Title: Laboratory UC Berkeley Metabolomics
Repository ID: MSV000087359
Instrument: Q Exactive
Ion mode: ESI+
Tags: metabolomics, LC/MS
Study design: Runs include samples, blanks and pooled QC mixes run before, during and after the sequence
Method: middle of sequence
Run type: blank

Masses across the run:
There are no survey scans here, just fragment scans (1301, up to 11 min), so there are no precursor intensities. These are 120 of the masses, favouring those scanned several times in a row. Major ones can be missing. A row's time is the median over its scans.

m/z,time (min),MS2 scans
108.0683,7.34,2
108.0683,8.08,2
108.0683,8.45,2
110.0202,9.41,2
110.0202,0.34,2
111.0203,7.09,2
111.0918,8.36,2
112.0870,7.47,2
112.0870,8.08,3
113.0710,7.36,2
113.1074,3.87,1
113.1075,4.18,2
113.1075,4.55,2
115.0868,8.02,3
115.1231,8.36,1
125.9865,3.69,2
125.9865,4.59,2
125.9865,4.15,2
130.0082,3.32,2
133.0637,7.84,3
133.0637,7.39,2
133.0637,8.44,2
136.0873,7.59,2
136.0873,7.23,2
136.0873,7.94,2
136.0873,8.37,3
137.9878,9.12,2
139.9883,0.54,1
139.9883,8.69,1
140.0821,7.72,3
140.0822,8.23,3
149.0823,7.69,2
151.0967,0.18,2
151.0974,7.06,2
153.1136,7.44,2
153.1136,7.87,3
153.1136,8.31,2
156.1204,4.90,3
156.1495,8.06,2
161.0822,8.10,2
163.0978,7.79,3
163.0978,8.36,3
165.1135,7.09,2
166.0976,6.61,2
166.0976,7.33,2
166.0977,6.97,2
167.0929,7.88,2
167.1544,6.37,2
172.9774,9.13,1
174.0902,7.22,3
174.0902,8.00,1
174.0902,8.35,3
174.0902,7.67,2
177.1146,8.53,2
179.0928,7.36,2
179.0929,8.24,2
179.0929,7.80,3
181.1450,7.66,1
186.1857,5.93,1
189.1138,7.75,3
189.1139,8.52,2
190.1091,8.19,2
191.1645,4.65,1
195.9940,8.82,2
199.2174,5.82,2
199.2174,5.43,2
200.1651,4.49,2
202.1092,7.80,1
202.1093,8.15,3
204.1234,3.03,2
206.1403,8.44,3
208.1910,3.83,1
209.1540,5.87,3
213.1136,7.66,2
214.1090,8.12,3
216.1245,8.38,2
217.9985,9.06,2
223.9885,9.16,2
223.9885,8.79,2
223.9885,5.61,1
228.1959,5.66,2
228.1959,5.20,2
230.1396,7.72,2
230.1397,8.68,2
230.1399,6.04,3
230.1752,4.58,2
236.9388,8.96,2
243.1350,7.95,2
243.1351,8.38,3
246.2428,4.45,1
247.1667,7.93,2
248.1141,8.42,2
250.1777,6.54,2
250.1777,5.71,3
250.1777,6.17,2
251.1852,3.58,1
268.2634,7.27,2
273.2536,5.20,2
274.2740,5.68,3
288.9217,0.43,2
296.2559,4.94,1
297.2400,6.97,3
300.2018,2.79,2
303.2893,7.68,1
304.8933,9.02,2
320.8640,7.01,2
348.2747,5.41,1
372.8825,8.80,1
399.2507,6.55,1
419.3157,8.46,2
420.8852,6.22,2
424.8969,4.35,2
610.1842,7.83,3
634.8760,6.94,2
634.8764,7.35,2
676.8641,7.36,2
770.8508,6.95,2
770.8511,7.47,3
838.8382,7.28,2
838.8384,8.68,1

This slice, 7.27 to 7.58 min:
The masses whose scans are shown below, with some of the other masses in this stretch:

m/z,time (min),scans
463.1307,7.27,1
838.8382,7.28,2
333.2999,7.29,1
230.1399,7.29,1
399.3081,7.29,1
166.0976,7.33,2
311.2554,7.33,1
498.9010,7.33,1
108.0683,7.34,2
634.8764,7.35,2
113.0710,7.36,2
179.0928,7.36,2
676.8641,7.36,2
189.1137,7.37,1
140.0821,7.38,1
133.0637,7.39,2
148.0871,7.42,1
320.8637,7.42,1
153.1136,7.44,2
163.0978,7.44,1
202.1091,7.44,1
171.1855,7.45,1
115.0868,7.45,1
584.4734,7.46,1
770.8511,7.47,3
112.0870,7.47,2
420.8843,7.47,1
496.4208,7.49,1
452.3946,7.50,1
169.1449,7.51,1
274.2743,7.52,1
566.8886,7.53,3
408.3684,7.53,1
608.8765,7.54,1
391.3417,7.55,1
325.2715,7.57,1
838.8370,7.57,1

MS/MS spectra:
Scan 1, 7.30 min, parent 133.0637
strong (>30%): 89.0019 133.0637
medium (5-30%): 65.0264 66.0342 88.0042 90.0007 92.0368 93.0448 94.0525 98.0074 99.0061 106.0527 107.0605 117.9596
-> Precursor loses HCN to 106.0527. By mass alone: 93.0448 C5H5N2+, 66.0342 C4H4N+.

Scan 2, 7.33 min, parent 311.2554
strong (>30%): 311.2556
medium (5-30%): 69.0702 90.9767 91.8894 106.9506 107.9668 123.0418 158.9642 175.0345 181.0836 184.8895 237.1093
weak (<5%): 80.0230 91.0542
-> Best ion formula, uncertain: C17H36NaO3+. Another ion of the same compound would help confirm this.

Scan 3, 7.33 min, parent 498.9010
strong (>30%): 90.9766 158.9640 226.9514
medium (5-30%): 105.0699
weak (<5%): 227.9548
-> Likely salt cluster ion.

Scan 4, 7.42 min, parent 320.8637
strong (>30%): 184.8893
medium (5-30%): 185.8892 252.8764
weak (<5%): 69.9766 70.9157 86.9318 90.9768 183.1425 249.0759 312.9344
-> Likely inorganic or metal-containing ion.

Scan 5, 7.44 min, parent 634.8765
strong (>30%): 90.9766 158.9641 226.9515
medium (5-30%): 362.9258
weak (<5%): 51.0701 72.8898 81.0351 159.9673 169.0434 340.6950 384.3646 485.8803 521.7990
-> Likely salt cluster ion.

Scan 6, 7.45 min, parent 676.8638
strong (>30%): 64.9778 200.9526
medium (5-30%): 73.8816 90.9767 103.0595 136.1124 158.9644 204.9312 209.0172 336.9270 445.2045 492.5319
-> Likely inorganic or metal-containing ion.

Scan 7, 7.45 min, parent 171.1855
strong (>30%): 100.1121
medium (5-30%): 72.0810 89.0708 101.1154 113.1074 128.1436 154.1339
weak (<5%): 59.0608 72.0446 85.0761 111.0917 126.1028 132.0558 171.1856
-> C10H23N2+; most likely C10H22N2 as [M+H]+. No structure assigned.
Annotated peaks: 72.0810 C4H10N+ loss of C6H13N | 100.1121 C6H14N+ loss of C4H9N | 113.1074 C6H13N2+ loss of C4H10 | 128.1436 C8H18N+ loss of C2H5N | 171.1856 C10H23N2+ precursor

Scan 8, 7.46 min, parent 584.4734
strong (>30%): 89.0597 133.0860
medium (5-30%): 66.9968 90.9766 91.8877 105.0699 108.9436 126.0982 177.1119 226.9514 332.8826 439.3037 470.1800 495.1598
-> Tentatively CCCCCCCCCCCCCCOCCOCCOCCOCCOCCOCCOCCOCCO or a related isomer (C30H62O9, [M+NH4]+). Class: Organooxygen compounds. This scan alone may not settle the call.
Annotated peaks: 89.0597 C4H9O2+ | 105.0699 C8H9+ | 133.0860 C6H13O3+ | 177.1119 C8H17O4+

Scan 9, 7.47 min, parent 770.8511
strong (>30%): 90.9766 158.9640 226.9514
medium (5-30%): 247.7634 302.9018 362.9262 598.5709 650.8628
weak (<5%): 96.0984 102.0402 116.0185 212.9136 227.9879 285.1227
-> Likely salt cluster ion. This scan alone may not settle the call.

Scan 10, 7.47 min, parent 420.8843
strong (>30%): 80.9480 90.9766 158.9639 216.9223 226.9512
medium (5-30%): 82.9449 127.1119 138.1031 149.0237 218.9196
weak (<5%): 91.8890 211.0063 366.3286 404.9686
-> Likely inorganic or metal-containing ion.

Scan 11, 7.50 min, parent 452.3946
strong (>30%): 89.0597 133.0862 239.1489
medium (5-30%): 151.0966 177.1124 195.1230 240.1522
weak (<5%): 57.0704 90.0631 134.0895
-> [M+NH4]+ of C24H50O6; probably CCCCCCCCCCCCCCOCCOCCOCCOCCOCCO or a near isomer. Class: Organooxygen compounds.
Annotated peaks: 151.0966 C6H15O4+ | 195.1230 C8H19O5+ | 239.1489 C10H23O6+

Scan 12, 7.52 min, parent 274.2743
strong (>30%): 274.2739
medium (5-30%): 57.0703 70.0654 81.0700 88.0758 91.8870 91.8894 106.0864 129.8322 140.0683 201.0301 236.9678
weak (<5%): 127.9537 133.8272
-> Best ion formula, uncertain: C16H36NO2+.

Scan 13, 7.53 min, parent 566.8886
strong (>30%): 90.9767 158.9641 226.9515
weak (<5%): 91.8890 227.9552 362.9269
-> Likely salt cluster ion.

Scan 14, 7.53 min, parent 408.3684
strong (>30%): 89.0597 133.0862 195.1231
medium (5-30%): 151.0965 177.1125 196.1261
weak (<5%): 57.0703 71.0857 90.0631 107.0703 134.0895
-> Tentatively 2-[2-[2-(2-tetradecoxyethoxy)ethoxy]ethoxy]ethanol, CCCCCCCCCCCCCCOCCOCCOCCOCCO or a related isomer (C22H46O5, [M+NH4]+). Class: Organooxygen compounds.
Annotated peaks: 107.0703 C4H11O3+ | 151.0965 C6H15O4+ | 195.1231 C8H19O5+

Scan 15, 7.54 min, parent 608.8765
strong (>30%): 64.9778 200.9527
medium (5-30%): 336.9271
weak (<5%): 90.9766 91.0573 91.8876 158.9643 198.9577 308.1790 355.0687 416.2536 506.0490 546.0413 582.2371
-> Likely inorganic or metal-containing ion.

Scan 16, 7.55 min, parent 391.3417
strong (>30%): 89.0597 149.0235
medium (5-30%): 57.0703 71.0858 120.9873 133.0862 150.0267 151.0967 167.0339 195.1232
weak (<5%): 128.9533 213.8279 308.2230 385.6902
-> Elutes with scan 14, and the two masses fit one molecule, C22H46O5, as [M+NH4]+ there and [M+H]+ here. So this ion is probably C22H47O5+.

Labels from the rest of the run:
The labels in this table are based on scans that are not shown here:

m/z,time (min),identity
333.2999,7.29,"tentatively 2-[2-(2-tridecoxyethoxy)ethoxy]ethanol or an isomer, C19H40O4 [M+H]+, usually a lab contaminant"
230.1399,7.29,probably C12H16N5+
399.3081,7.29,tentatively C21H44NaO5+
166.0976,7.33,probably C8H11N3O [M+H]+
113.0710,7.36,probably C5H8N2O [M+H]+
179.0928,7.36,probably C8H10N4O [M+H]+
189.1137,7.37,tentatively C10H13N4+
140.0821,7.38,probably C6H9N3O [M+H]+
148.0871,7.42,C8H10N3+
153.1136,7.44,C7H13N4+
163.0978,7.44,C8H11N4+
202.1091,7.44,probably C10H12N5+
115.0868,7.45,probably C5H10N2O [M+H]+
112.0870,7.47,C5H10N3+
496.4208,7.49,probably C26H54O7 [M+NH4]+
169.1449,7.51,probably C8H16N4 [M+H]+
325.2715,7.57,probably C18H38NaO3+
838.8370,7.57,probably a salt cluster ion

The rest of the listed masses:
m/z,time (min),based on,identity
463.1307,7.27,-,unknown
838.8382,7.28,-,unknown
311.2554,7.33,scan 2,tentatively C17H36NaO3+
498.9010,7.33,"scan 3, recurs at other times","probably a salt cluster ion (perhaps background, or a peak's tail)"
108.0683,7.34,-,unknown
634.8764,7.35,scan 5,probably a salt cluster ion
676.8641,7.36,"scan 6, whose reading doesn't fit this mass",unknown
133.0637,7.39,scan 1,unknown
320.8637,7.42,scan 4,probably an inorganic or metal-containing ion
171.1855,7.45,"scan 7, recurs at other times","probably C10H22N2 [M+H]+ (perhaps background, or a peak's tail)"
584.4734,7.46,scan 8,"tentatively CCCCCCCCCCCCCCOCCOCCOCCOCCOCCOCCOCCOCCO or an isomer, C30H62O9 [M+NH4]+, usually a lab contaminant"
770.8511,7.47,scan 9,probably a salt cluster ion
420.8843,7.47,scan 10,probably an inorganic or metal-containing ion
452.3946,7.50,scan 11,"likely CCCCCCCCCCCCCCOCCOCCOCCOCCOCCO or an isomer, C24H50O6 [M+NH4]+, usually a lab contaminant"
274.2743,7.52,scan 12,tentatively C16H36NO2+
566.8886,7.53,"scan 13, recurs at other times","probably a salt cluster ion (perhaps background, or a peak's tail)"
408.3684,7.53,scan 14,"tentatively 2-[2-[2-(2-tetradecoxyethoxy)ethoxy]ethoxy]ethanol or an isomer, C22H46O5 [M+NH4]+, usually a lab contaminant"
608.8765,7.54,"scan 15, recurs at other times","probably an inorganic or metal-containing ion (perhaps background, or a peak's tail)"
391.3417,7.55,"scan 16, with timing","probably [M+H]+ of the molecule that gives 408.3684 (C22H46O5), usually a lab contaminant"

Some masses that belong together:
- At 7.53 min, 2 masses probably come from one molecule, tentatively 2-[2-[2-(2-tetradecoxyethoxy)ethoxy]ethoxy]ethanol or an isomer (C22H46O5), usually a lab contaminant: 408.3684 [M+NH4]+ and 391.3417 [M+H]+.